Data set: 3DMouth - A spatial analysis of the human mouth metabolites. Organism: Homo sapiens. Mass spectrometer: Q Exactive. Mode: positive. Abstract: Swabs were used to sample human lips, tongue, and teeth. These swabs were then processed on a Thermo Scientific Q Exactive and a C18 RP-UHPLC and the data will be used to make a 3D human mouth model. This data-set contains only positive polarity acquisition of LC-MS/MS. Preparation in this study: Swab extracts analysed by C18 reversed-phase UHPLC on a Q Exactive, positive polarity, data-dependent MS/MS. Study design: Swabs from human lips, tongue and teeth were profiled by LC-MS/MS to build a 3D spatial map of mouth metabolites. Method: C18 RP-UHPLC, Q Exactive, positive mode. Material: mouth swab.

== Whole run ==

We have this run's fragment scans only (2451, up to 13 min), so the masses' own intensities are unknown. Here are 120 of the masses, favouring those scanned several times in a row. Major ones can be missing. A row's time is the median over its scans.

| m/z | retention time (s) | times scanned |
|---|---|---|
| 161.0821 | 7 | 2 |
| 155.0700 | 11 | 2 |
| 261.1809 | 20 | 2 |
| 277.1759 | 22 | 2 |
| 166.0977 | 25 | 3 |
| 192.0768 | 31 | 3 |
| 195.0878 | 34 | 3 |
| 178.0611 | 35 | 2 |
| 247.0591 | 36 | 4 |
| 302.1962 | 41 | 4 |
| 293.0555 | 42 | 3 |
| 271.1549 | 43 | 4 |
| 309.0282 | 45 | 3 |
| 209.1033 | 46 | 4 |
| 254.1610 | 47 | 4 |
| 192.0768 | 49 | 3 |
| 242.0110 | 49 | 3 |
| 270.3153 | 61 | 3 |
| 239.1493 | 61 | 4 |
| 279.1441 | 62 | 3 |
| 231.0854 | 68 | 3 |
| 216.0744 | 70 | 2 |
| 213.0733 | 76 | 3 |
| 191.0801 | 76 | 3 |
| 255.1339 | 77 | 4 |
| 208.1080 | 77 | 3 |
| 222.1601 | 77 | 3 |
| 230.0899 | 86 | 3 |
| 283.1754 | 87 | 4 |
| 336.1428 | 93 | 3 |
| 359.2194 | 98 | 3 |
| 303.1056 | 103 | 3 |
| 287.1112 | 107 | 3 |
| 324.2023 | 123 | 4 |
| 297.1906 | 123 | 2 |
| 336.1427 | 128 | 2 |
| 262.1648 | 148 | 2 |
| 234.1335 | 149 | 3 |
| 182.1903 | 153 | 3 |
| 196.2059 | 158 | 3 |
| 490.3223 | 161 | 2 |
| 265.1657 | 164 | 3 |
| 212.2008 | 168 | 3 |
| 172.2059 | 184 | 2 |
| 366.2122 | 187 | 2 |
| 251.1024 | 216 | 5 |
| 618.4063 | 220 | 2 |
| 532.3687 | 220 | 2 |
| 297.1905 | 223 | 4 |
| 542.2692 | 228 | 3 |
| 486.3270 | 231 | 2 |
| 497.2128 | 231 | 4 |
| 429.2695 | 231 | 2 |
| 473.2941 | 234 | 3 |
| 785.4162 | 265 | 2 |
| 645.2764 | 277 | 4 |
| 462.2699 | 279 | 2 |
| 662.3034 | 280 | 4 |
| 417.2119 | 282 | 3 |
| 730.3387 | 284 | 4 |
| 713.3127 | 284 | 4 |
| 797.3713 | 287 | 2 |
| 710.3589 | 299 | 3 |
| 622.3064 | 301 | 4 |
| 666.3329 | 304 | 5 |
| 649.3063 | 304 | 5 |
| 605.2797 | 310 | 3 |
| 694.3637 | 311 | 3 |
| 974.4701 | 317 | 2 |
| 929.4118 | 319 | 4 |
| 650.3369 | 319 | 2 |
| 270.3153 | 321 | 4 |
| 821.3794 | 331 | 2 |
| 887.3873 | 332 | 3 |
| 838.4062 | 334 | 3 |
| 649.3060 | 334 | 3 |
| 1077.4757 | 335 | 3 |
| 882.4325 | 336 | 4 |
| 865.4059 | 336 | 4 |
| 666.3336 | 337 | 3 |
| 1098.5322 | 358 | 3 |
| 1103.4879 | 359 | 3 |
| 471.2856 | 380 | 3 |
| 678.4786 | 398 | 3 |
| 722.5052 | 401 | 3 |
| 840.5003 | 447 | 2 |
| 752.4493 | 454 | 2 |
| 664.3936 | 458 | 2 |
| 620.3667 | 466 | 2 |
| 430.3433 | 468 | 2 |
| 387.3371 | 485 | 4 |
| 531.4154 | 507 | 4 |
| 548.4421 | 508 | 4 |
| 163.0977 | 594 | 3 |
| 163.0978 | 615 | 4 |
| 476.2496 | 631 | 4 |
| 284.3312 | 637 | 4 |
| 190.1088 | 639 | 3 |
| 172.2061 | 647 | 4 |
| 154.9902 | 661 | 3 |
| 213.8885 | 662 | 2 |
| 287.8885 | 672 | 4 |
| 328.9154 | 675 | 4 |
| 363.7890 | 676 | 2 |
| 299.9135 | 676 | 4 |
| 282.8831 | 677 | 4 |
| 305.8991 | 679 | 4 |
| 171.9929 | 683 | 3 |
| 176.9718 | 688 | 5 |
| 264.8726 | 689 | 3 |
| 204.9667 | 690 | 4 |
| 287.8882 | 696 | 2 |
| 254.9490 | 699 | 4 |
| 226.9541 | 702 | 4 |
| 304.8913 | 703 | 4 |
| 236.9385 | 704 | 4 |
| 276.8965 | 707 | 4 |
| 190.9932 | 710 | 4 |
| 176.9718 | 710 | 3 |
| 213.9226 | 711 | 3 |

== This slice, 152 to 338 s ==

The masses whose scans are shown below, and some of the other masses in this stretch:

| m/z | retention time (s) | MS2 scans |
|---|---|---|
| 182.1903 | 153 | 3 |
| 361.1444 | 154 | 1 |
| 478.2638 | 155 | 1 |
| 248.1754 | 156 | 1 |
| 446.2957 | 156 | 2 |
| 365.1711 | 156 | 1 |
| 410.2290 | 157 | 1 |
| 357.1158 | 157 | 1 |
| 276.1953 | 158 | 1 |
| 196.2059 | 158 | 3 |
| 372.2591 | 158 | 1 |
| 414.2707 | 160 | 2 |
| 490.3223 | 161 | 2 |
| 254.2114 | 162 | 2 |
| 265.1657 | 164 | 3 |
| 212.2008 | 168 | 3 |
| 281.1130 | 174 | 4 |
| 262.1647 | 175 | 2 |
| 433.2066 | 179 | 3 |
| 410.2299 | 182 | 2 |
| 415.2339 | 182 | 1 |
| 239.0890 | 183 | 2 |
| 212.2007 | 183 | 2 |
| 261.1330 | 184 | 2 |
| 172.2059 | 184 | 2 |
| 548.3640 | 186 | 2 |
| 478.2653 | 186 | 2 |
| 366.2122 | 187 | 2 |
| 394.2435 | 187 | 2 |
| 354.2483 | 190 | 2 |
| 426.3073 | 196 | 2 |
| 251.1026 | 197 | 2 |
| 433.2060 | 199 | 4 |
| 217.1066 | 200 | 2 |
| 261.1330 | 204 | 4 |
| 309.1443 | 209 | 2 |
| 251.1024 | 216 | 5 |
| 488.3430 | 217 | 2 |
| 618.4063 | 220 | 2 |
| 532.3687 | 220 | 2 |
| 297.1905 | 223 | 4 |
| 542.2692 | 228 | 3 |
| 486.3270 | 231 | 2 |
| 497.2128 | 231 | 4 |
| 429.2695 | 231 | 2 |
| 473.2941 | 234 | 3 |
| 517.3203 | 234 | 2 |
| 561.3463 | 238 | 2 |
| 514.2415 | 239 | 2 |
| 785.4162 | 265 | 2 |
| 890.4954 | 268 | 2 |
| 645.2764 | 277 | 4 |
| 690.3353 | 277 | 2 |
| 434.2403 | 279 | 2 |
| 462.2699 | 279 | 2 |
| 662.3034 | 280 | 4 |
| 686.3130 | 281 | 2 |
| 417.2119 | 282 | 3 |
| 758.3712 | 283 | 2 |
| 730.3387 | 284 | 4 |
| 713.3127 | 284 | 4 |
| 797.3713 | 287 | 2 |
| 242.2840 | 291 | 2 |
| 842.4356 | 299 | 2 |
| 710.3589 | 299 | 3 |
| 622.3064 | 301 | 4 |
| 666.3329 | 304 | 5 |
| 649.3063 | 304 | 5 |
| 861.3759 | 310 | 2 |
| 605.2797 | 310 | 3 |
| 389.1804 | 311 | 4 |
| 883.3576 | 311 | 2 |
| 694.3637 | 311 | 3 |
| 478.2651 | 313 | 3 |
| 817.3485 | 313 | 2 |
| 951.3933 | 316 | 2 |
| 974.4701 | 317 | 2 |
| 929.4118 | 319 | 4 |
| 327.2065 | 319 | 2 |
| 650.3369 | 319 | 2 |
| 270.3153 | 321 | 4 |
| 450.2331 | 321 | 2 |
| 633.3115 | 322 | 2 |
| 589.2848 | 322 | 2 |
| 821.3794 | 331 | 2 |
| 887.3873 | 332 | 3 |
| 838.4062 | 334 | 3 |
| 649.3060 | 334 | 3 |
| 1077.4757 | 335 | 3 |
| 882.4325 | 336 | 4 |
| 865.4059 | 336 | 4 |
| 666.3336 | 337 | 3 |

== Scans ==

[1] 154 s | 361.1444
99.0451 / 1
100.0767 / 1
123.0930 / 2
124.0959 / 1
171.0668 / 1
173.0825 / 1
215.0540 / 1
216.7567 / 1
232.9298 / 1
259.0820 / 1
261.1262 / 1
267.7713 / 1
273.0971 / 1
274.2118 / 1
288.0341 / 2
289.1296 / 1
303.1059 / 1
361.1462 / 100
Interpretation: Ion formula probably C14H26NaO9+. A better scan would help confirm this.

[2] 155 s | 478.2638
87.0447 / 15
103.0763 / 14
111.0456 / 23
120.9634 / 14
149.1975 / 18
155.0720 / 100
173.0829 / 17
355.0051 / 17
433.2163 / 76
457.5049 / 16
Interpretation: Ion formula probably C20H41NNaO10+. This ion alone may not settle the call.
Assigned peaks:
- 111.0456 C6H7O2+
- 103.0763 C5H11O2+
- 87.0447 C4H7O2+

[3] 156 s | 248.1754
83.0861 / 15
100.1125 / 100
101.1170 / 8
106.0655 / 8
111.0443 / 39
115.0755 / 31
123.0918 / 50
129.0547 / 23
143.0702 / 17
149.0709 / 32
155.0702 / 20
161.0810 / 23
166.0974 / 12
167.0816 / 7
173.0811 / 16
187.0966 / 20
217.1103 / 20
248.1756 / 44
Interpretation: Ion C14H22N3O+, likely [M+H]+ of C14H21N3O; structure open.
Assigned peaks:
- 248.1756 C14H22N3O+ precursor
- 166.0974 C8H12N3O+ loss of C6H10
- 149.0709 C8H9N2O+ loss of C6H13N
- 123.0918 C7H11N2+
- 106.0655 C7H8N+
- 100.1125 C6H14N+
- 83.0861 C6H11+
Possible structures for C14H21N3O [M+H]+ (probability):
- 1-(3-amino-4-methylphenyl)-3-cyclohexylurea, Cc1ccc(NC(=O)NC2CCCCC2)cc1N, p=0.11
- 1-(5-amino-2-methylphenyl)-3-cyclohexylurea, Cc1ccc(N)cc1NC(=O)NC1CCCCC1, p=0.09
- 1-(3-amino-2-methylphenyl)-3-cyclohexylurea, Cc1c(N)cccc1NC(=O)NC1CCCCC1, p=0.08
- other, p=0.72

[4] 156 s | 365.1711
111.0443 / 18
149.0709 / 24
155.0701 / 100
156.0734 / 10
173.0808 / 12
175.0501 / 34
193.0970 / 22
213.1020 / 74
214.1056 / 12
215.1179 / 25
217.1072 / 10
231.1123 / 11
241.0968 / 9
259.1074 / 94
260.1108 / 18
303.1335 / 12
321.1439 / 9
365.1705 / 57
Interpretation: Ion C18H25N2O6+, likely [M+H]+ of C18H24N2O6; structure open.
Assigned peaks:
- 365.1705 C18H25N2O6+ precursor
- 321.1439 C16H21N2O5+ loss of C2H4O
- 303.1335 C16H19N2O4+ loss of C2H6O2
- 259.1074 C14H15N2O3+
- 231.1123 C13H15N2O2+
- 215.1179 C13H15N2O+
- 213.1020 C13H13N2O+
- 193.0970 C10H13N2O2+
- 175.0501 C9H7N2O2+
- 149.0709 C8H9N2O+
- 111.0443 C6H7O2+

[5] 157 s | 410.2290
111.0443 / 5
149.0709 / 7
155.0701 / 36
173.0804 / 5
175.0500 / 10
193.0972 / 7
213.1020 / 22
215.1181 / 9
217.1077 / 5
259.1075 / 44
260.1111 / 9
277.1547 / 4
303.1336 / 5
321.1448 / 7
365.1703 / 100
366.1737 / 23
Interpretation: Ion formula probably C20H32N3O6+.
Assigned peaks:
- 365.1703 C18H25N2O6+ loss of C2H7N
- 321.1448 C16H21N2O5+ loss of C4H11NO
- 277.1547 C15H21N2O3+
- 215.1181 C13H15N2O+
- 213.1020 C13H13N2O+
- 193.0972 C10H13N2O2+
- 175.0500 C9H7N2O2+
- 149.0709 C8H9N2O+
- 111.0443 C6H7O2+

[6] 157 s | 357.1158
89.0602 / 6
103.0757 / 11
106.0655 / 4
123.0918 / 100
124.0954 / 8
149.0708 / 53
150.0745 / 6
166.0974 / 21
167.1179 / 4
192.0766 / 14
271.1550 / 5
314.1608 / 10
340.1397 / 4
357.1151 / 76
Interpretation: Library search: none. No confident formula. Fragments with one fitting formula: 89.0602 C4H9O2+.

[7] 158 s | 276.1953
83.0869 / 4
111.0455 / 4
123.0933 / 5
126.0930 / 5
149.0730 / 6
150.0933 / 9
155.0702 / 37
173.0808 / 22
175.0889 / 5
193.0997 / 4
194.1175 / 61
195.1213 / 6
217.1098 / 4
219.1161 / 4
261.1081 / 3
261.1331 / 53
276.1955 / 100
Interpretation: Composition C15H27NNaO2+; not identified further. This ion alone may not settle the call.

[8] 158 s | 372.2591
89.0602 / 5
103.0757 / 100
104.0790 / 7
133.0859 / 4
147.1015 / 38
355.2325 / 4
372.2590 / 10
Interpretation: [M+NH4]+ of C16H34O8, probably COCCOCCOCCOCCOCCOCCOCCOC. Likely class: Organooxygen compounds.
Assigned peaks:
- 372.2590 C16H38NO8+ precursor
- 355.2325 C16H35O8+ loss of NH3
- 147.1015 C7H15O3+ from *CCOCCOCCOC
- 103.0757 C5H11O2+ from *CCOCCOC
- 89.0602 C4H9O2+ from *COCCOC
Possible structures for C16H34O8 [M+NH4]+ (probability):
- COCCOCCOCCOCCOCCOCCOCCOC, p=0.80
- other, p=0.20

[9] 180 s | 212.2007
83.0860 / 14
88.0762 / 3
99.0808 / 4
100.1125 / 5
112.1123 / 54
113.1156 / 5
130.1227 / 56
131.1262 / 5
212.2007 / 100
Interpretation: Ion C13H26NO+, likely [M+H]+ of C13H25NO; structure open.
Assigned peaks:
- 212.2007 C13H26NO+ precursor
- 130.1227 C7H16NO+ loss of C6H10
- 112.1123 C7H14N+
- 100.1125 C6H14N+
- 99.0808 C6H11O+
- 88.0762 C4H10NO+
- 83.0860 C6H11+

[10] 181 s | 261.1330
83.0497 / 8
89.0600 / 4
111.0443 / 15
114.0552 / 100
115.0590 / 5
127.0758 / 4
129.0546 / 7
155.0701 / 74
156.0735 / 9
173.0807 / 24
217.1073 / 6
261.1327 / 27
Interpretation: Ion formula probably C12H21O6+.
Assigned peaks:
- 261.1327 C12H21O6+ precursor
- 129.0546 C6H9O3+
- 127.0758 C7H11O2+
- 111.0443 C6H7O2+
- 89.0600 C4H9O2+
- 83.0497 C5H7O+

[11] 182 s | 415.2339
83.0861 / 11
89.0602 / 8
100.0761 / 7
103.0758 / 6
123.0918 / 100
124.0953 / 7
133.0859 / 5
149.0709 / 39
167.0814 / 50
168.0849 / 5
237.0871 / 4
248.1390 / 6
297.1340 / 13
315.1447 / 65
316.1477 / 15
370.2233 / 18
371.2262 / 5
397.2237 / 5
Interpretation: Ion formula probably C22H31N4O4+.
Assigned peaks:
- 397.2237 C22H29N4O3+ loss of H2O
- 315.1447 C16H19N4O3+
- 297.1340 C16H17N4O2+
- 248.1390 C13H18N3O2+
- 237.0871 C11H13N2O4+
- 167.0814 C8H11N2O2+
- 149.0709 C8H9N2O+
- 123.0918 C7H11N2+
- 103.0758 C5H11O2+
- 100.0761 C5H10NO+
- 83.0861 C6H11+

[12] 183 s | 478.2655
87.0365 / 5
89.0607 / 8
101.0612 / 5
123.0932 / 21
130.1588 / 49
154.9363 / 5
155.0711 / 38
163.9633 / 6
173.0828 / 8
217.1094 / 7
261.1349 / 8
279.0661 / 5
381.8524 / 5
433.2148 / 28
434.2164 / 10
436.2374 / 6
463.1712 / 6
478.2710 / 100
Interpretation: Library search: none. No confident formula. Fragments with one fitting formula: 130.1588 C8H20N+, 123.0932 C7H11N2+, 89.0607 C4H9O2+. Commonly read as 89.0607 (polyethylene glycol unit), though other structures fit.

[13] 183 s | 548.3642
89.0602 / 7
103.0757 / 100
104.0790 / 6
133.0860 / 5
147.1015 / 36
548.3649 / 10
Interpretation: [M+NH4]+ of C24H50O12; best candidate, uncertain: COCCOCCOCCOCCOCCOCCOCCOCCOCCOCCOCCOC.
Assigned peaks:
- 548.3649 C24H54NO12+ precursor
- 147.1015 C7H15O3+
- 103.0757 C5H11O2+
- 89.0602 C4H9O2+
Possible structures for C24H50O12 [M+NH4]+ (probability):
- COCCOCCOCCOCCOCCOCCOCCOCCOCCOCCOCCOC, p=0.56
- other, p=0.44

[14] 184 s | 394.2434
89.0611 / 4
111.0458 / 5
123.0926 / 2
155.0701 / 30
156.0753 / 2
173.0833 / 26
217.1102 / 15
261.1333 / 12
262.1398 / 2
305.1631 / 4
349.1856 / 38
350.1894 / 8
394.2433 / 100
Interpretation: Ion formula probably C18H36NO8+. A better scan would help confirm this.
Assigned peaks:
- 394.2433 C18H36NO8+ precursor
- 349.1856 C16H29O8+ loss of C2H7N
- 261.1333 C12H21O6+
- 111.0458 C6H7O2+
- 89.0611 C4H9O2+

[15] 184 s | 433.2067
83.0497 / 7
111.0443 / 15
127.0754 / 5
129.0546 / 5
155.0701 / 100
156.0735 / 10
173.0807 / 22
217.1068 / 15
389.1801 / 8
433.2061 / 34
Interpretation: [M+H]+ of C20H32O10; best candidate, uncertain: 1,4,7,14,17,20-hexaoxacyclohexacosane-8,13,21,26-tetrone, O=C1CCCCC(=O)OCCOCCOC(=O)CCCCC(=O)OCCOCCO1.
Assigned peaks:
- 433.2061 C20H33O10+ precursor
- 389.1801 C18H29O9+ loss of C2H4O
- 129.0546 C6H9O3+
- 127.0754 C7H11O2+
- 111.0443 C6H7O2+
- 83.0497 C5H7O+
Possible structures for C20H32O10 [M+H]+ (probability):
- 1,4,7,14,17,20-hexaoxacyclohexacosane-8,13,21,26-tetrone, O=C1CCCCC(=O)OCCOCCOC(=O)CCCCC(=O)OCCOCCO1, p=0.67
- other, p=0.33

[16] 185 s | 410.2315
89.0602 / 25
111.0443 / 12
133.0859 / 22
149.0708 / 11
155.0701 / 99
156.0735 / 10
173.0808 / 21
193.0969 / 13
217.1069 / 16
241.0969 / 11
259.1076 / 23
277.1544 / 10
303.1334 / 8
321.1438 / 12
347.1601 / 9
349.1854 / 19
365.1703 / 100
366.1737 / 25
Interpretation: Ion formula probably C20H32N3O6+.
Assigned peaks:
- 365.1703 C18H25N2O6+ loss of C2H7N
- 347.1601 C18H23N2O5+
- 321.1438 C16H21N2O5+ loss of C4H11NO
- 277.1544 C15H21N2O3+
- 193.0969 C10H13N2O2+
- 149.0708 C8H9N2O+
- 111.0443 C6H7O2+
- 89.0602 C4H9O2+

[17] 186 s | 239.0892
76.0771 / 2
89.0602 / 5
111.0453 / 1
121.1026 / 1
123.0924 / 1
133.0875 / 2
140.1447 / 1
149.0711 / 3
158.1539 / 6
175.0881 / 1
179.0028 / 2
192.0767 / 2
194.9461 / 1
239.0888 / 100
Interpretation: Composition C10H16NaO5+; not identified further. This ion alone may not settle the call.

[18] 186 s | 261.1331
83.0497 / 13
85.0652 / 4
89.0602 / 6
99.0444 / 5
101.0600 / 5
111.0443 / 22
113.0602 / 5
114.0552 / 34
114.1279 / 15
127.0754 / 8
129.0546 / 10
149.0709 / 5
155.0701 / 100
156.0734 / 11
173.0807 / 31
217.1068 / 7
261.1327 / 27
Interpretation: [M+H]+ of C12H20O6; best candidate, uncertain: 1,4,7,10-tetraoxacyclohexadecane-11,16-dione, O=C1CCCCC(=O)OCCOCCOCCO1.
Assigned peaks:
- 261.1327 C12H21O6+ precursor
- 129.0546 C6H9O3+
- 127.0754 C7H11O2+
- 113.0602 C6H9O2+
- 111.0443 C6H7O2+
- 101.0600 C5H9O2+
- 99.0444 C5H7O2+
- 89.0602 C4H9O2+
- 85.0652 C5H9O+
- 83.0497 C5H7O+
Possible structures for C12H20O6 [M+H]+ (probability):
- 1,4,7,10-tetraoxacyclohexadecane-11,16-dione, O=C1CCCCC(=O)OCCOCCOCCO1, p=0.54
- other, p=0.46

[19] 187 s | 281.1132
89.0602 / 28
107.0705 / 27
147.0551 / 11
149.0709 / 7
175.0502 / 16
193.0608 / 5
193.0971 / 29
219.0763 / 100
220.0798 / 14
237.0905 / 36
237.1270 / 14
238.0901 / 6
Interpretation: Composition C13H17N2O5+; not identified further. Likely class: Benzene and substituted derivatives. A better scan would help confirm this.
Assigned peaks:
- 219.0763 C11H11N2O3+ loss of C2H6O2
- 193.0971 C10H13N2O2+ loss of C3H4O3
- 193.0608 C9H9N2O3+ loss of C4H8O2
- 175.0502 C9H7N2O2+
- 149.0709 C8H9N2O+
- 147.0551 C8H7N2O+
- 107.0705 C4H11O3+
- 89.0602 C4H9O2+
Possible structures (probability):
- Cc1ccc(NC(=O)OCCO)cc1NC(=O)OCCO as [M+H-H2O]+, p=0.27
- C=COC(=O)Nc1cc(NC(=O)OCCO)ccc1C as [M+H]+ (in silico), p=0.03
- other, p=0.70

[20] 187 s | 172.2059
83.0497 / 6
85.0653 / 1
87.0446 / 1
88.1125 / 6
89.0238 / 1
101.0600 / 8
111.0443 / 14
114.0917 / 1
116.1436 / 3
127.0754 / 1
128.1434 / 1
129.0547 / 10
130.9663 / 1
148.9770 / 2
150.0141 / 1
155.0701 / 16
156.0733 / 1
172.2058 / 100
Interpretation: Ion formula probably C11H26N+. This spectrum alone may not be enough to confirm it.

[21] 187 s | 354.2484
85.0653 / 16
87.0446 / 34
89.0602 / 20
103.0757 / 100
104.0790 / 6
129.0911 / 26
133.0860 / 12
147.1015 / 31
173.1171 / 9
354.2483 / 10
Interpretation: Ion C16H36NO7+, likely [M+NH4]+ of C16H32O7; structure open.
Assigned peaks:
- 354.2483 C16H36NO7+ precursor
- 173.1171 C9H17O3+
- 147.1015 C7H15O3+
- 129.0911 C7H13O2+
- 103.0757 C5H11O2+
- 89.0602 C4H9O2+
- 87.0446 C4H7O2+
- 85.0653 C5H9O+

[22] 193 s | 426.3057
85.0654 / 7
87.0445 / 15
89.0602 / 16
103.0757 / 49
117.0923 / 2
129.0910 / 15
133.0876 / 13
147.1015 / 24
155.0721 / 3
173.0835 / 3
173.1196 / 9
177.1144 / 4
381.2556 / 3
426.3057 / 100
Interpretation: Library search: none. Ranked ion formulas (unconfirmed): C20H44NO8+ 0.21. Fragments with one fitting formula: 89.0602 C4H9O2+, 87.0445 C4H7O2+. Commonly read as 89.0602 (polyethylene glycol unit), though other structures fit.

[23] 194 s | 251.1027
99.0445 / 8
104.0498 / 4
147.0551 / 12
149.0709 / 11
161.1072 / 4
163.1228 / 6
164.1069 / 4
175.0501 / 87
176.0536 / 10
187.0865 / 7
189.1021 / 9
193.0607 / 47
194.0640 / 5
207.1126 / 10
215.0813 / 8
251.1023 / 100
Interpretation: Ion C12H15N2O4+, likely [M+H]+ of C12H14N2O4; structure open.
Assigned peaks:
- 251.1023 C12H15N2O4+ precursor
- 215.0813 C12H11N2O2+ loss of 2 H2O
- 207.1126 C11H15N2O2+ loss of CO2
- 193.0607 C9H9N2O3+ loss of C3H6O
- 189.1021 C11H13N2O+ loss of CH2O3
- 187.0865 C11H11N2O+ loss of CH2O2 + H2O
- 175.0501 C9H7N2O2+ loss of C3H8O2
- 164.1069 C10H14NO+ loss of C2HNO3
- 163.1228 C10H15N2+ loss of C2O4
- 161.1072 C10H13N2+ loss of C2H2O4
- 149.0709 C8H9N2O+
- 147.0551 C8H7N2O+
- 104.0498 C7H6N+
- 99.0445 C5H7O2+

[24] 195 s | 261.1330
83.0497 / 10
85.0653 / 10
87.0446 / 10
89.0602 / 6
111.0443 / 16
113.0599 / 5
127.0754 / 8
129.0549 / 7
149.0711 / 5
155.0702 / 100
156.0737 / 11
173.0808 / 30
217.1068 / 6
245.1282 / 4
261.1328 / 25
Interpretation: Probably not a sample metabolite as such: magnesium adduct ion, MgC12H19N3O2+.

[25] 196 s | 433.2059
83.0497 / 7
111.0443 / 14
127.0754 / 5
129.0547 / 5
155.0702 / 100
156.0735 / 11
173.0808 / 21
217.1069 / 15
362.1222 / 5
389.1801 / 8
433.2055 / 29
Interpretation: [M+H]+ of C20H32O10; best candidate, uncertain: 1,4,7,14,17,20-hexaoxacyclohexacosane-8,13,21,26-tetrone, O=C1CCCCC(=O)OCCOCCOC(=O)CCCCC(=O)OCCOCCO1.
Assigned peaks:
- 433.2055 C20H33O10+ precursor
- 389.1801 C18H29O9+ loss of C2H4O
- 129.0547 C6H9O3+
- 127.0754 C7H11O2+
- 111.0443 C6H7O2+
- 83.0497 C5H7O+
Possible structures for C20H32O10 [M+H]+ (probability):
- 1,4,7,14,17,20-hexaoxacyclohexacosane-8,13,21,26-tetrone, O=C1CCCCC(=O)OCCOCCOC(=O)CCCCC(=O)OCCOCCO1, p=0.67
- other, p=0.33

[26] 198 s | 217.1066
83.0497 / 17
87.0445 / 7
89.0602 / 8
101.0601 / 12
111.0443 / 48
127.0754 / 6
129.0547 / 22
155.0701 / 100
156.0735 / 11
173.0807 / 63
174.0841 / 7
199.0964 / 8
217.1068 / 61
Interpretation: Composition C10H17O5+; not identified further. May be an in-source fragment.
Assigned peaks:
- 199.0964 C10H15O4+ loss of H2O
- 129.0547 C6H9O3+ loss of C4H8O2
- 127.0754 C7H11O2+ loss of C3H6O3
- 111.0443 C6H7O2+
- 101.0601 C5H9O2+
- 89.0602 C4H9O2+
- 87.0445 C4H7O2+
- 83.0497 C5H7O+

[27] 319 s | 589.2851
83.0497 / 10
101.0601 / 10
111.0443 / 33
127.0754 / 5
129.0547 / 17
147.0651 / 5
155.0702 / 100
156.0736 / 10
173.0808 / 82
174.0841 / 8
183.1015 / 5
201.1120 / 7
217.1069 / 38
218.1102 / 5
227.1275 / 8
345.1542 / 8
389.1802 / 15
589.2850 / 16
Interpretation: Ion formula probably C28H45O13+.
Assigned peaks:
- 589.2850 C28H45O13+ precursor
- 389.1802 C18H29O9+
- 345.1542 C16H25O8+
- 227.1275 C12H19O4+
- 201.1120 C10H17O4+
- 183.1015 C10H15O3+
- 147.0651 C6H11O4+
- 129.0547 C6H9O3+
- 127.0754 C7H11O2+
- 111.0443 C6H7O2+
- 101.0601 C5H9O2+
- 83.0497 C5H7O+

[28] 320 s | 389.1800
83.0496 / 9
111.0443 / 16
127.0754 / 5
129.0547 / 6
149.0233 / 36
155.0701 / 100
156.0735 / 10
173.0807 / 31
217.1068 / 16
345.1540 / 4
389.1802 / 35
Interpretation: [M+H]+ of C18H28O9; best candidate, uncertain: 1,4,7,14,17-pentaoxacyclotricosane-8,13,18,23-tetrone, O=C1CCCCC(=O)OCCOC(=O)CCCCC(=O)OCCOCCO1.
Assigned peaks:
- 389.1802 C18H29O9+ precursor
- 345.1540 C16H25O8+ loss of C2H4O
- 149.0233 C8H5O3+
- 129.0547 C6H9O3+
- 127.0754 C7H11O2+
- 111.0443 C6H7O2+
- 83.0496 C5H7O+
Possible structures for C18H28O9 [M+H]+ (probability):
- 1,4,7,14,17-pentaoxacyclotricosane-8,13,18,23-tetrone, O=C1CCCCC(=O)OCCOC(=O)CCCCC(=O)OCCOCCO1, p=0.65
- other, p=0.35

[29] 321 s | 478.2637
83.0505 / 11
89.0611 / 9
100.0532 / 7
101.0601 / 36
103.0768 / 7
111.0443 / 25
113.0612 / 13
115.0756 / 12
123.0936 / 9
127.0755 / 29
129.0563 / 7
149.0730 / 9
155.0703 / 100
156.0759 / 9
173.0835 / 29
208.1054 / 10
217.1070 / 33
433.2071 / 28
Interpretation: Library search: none. No confident formula. Precursor loses C2H7N to 433.2071. Fragments with one fitting formula: 123.0936 C7H11N2+, 89.0611 C4H9O2+.

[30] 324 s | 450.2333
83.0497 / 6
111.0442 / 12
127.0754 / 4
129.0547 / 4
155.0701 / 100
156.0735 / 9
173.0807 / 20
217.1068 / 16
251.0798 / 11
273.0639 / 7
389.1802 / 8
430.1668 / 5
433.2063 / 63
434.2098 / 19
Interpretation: [M+NH4]+ of C20H32O10, probably 1,4,7,14,17,20-hexaoxacyclohexacosane-8,13,21,26-tetrone, O=C1CCCCC(=O)OCCOCCOC(=O)CCCCC(=O)OCCOCCO1. Likely class: Carboxylic acids and derivatives.
Assigned peaks:
- 433.2063 C20H33O10+ loss of NH3
- 389.1802 C18H29O9+ loss of C2H7NO
- 251.0798 C9H15O8+
- 129.0547 C6H9O3+
- 127.0754 C7H11O2+
- 111.0442 C6H7O2+
- 83.0497 C5H7O+
Possible structures for C20H32O10 [M+NH4]+ (probability):
- 1,4,7,14,17,20-hexaoxacyclohexacosane-8,13,21,26-tetrone, O=C1CCCCC(=O)OCCOCCOC(=O)CCCCC(=O)OCCOCCO1, p=0.73
- other, p=0.27

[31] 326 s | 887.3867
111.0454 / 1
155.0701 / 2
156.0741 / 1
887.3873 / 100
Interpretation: Ion formula probably C40H64NaO20+. A better scan would help confirm this.
Assigned peaks:
- 887.3873 C40H64NaO20+ precursor
- 111.0454 C6H7O2+

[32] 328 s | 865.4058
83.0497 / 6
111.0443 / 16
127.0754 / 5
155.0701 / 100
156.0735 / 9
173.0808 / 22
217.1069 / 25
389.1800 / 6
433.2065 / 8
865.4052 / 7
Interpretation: Ion formula probably C40H65O20+.
Assigned peaks:
- 865.4052 C40H65O20+ precursor
- 127.0754 C7H11O2+
- 111.0443 C6H7O2+
- 83.0497 C5H7O+

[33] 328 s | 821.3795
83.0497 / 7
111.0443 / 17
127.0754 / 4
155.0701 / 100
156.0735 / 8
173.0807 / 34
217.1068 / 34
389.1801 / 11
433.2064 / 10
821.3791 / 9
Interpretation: Ion formula probably C38H61O19+.
Assigned peaks:
- 821.3791 C38H61O19+ precursor
- 127.0754 C7H11O2+
- 111.0443 C6H7O2+
- 83.0497 C5H7O+
Possible structures for C38H60O19 [M+H]+ (probability):
- O=C1CCCCC(=O)OCCOCCOC(=O)CCCCC(=O)OCCOC(=O)CCCCC(=O)OCCOCCOC(=O)CCCCC(=O)OCCOCCO1 (in silico), p=0.18
- other, p=0.82

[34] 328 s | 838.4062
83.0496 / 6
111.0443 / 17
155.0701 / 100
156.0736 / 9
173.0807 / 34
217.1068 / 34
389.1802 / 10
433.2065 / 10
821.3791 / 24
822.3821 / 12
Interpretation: Ion C38H64NO19+, likely [M+NH4]+ of C38H60O19; structure open.
Assigned peaks:
- 822.3821 C37H60NO19+ loss of CH4
- 821.3791 C38H61O19+ loss of NH3
- 111.0443 C6H7O2+
- 83.0496 C5H7O+

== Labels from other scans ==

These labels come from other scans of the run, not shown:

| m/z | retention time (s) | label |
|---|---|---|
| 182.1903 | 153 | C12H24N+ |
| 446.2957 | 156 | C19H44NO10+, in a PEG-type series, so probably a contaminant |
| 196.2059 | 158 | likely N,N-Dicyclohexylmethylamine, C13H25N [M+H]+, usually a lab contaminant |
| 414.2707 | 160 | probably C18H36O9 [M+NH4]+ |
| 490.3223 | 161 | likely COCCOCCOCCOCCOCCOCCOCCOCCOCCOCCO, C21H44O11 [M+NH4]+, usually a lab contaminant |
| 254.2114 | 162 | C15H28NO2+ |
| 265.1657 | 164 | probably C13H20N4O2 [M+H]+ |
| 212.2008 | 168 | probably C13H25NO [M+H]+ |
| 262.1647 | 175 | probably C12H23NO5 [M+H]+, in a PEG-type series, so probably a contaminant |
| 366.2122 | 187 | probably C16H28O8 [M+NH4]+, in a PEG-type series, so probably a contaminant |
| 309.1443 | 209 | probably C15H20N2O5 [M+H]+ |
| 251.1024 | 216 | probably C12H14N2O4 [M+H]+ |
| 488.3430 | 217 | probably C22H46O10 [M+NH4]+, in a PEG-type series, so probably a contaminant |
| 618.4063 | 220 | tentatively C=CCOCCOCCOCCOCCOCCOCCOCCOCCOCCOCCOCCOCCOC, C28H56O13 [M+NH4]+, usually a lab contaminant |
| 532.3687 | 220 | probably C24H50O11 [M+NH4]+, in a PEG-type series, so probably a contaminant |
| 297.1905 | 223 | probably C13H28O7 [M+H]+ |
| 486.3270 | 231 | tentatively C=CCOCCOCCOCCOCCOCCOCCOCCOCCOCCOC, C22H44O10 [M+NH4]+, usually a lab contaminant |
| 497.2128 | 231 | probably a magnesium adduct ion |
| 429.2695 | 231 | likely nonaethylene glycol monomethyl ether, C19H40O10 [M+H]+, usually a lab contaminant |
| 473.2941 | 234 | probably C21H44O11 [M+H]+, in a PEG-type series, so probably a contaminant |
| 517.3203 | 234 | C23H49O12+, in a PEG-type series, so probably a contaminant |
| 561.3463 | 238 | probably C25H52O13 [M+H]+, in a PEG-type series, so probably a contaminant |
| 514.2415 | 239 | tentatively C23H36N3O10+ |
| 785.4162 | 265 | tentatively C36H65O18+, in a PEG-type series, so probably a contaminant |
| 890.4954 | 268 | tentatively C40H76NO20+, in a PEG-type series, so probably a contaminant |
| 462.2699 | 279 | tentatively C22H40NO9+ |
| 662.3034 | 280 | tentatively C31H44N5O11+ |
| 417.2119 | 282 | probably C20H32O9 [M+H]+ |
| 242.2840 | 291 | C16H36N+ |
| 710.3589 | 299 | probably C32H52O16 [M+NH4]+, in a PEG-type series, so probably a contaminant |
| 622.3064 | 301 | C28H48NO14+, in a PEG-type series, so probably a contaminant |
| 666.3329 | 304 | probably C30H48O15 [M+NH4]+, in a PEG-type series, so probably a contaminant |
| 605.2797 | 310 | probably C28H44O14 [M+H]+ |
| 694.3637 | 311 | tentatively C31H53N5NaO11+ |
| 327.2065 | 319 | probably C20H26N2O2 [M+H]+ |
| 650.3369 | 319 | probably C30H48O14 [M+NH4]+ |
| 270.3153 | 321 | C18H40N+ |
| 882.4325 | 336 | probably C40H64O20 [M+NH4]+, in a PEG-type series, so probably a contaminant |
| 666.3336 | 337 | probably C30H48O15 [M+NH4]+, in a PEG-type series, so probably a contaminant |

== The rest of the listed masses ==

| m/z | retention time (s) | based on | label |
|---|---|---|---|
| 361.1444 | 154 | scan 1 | tentatively C14H26NaO9+ |
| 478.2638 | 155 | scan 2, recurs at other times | tentatively C20H41NNaO10+ (perhaps background, or a peak's tail) |
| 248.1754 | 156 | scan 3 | probably C14H21N3O [M+H]+ |
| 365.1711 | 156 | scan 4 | probably C18H24N2O6 [M+H]+ |
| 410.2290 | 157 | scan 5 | tentatively C20H32N3O6+ |
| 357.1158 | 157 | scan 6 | not assigned |
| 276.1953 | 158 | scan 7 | probably C15H27NNaO2+ |
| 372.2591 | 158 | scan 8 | likely COCCOCCOCCOCCOCCOCCOCCOC, C16H34O8 [M+NH4]+, usually a lab contaminant |
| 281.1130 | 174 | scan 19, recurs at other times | probably C13H17N2O5+ (perhaps background, or a peak's tail) |
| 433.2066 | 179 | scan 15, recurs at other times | tentatively 1,4,7,14,17,20-hexaoxacyclohexacosane-8,13,21,26-tetrone, C20H32O10 [M+H]+, usually a lab contaminant (perhaps background, or a peak's tail) |
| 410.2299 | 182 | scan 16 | tentatively C20H32N3O6+ |
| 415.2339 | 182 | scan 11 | tentatively C22H31N4O4+ |
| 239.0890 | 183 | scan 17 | probably C10H16NaO5+ |
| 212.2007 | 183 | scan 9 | probably C13H25NO [M+H]+ |
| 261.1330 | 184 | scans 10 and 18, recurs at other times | tentatively 1,4,7,10-tetraoxacyclohexadecane-11,16-dione, C12H20O6 [M+H]+, usually a lab contaminant (perhaps background, or a peak's tail) |
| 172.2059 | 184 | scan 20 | tentatively C11H26N+ |
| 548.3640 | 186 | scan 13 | tentatively COCCOCCOCCOCCOCCOCCOCCOCCOCCOCCOCCOC, C24H50O12 [M+NH4]+, usually a lab contaminant |
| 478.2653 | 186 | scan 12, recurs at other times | not assigned (perhaps background, or a peak's tail) |
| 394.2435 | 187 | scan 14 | tentatively C18H36NO8+, in a PEG-type series, so probably a contaminant |
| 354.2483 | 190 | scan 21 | probably C16H32O7 [M+NH4]+, in a PEG-type series, so probably a contaminant |
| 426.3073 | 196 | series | probably a PEG-type polymer or detergent, one of a series 44.026 Da apart in neutral mass |
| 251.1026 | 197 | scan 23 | probably C12H14N2O4 [M+H]+ |
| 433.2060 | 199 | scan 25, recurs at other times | tentatively 1,4,7,14,17,20-hexaoxacyclohexacosane-8,13,21,26-tetrone, C20H32O10 [M+H]+, usually a lab contaminant (perhaps background, or a peak's tail) |
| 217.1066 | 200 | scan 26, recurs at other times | C10H17O5+ (perhaps background, or a peak's tail) |
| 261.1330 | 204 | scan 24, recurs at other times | probably a magnesium adduct ion (perhaps background, or a peak's tail) |
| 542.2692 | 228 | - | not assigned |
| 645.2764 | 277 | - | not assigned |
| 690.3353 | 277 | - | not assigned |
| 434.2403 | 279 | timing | probably [M+NH4]+ of the molecule that gives 417.2119 (C20H32O9) |
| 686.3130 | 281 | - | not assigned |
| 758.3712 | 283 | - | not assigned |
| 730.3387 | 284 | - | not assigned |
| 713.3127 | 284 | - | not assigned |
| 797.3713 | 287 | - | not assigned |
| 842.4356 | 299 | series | probably a PEG-type polymer or detergent, one of a series 44.026 Da apart in neutral mass |
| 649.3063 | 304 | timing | probably [M+H]+ of the molecule that gives 666.3329 (C30H48O15), in a PEG-type series, so probably a contaminant |
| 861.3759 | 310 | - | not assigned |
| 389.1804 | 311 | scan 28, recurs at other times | tentatively 1,4,7,14,17-pentaoxacyclotricosane-8,13,18,23-tetrone, C18H28O9 [M+H]+, usually a lab contaminant (perhaps background, or a peak's tail) |
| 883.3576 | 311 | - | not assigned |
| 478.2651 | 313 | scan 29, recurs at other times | not assigned (perhaps background, or a peak's tail) |
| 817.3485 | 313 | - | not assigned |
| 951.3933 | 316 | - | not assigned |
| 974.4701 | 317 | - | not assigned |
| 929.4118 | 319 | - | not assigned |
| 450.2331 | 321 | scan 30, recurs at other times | likely 1,4,7,14,17,20-hexaoxacyclohexacosane-8,13,21,26-tetrone, C20H32O10 [M+NH4]+, usually a lab contaminant (perhaps background, or a peak's tail) |
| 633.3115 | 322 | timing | probably [M+H]+ of the molecule that gives 650.3369 (C30H48O14) |
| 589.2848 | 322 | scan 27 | tentatively C28H45O13+ |
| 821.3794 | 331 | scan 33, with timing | probably [M+H]+ of the molecule that gives 838.4062 (C38H60O19), in a PEG-type series, so probably a contaminant |
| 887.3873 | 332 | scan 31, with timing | probably [M+Na]+ of the molecule that gives 882.4325 (C40H64O20), in a PEG-type series, so probably a contaminant |
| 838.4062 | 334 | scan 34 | probably C38H60O19 [M+NH4]+, in a PEG-type series, so probably a contaminant |
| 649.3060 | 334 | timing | probably [M+H]+ of the molecule that gives 666.3336 (C30H48O15), in a PEG-type series, so probably a contaminant |
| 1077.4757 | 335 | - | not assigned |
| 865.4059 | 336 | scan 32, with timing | probably [M+H]+ of the molecule that gives 882.4325 (C40H64O20), in a PEG-type series, so probably a contaminant |

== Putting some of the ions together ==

- At 282 s, 2 masses probably come from one molecule, C20H32O9: 417.2119 [M+H]+ and 434.2403 [M+NH4]+.
- At 304 s, 2 masses probably come from one molecule, C30H48O15, in a PEG-type series, so probably a contaminant: 666.3329 [M+NH4]+ and 649.3063 [M+H]+.
- At 319 s, 2 masses probably come from one molecule, C30H48O14: 650.3369 [M+NH4]+ and 633.3115 [M+H]+.
- At 334 s, 2 masses probably come from one molecule, C38H60O19, in a PEG-type series, so probably a contaminant: 838.4062 [M+NH4]+ and 821.3794 [M+H]+.
- At 336 s, 3 masses probably come from one molecule, C40H64O20, in a PEG-type series, so probably a contaminant: 882.4325 [M+NH4]+, 865.4059 [M+H]+ and 887.3873 [M+Na]+.
- At 337 s, 2 masses probably come from one molecule, C30H48O15, in a PEG-type series, so probably a contaminant: 666.3336 [M+NH4]+ and 649.3060 [M+H]+.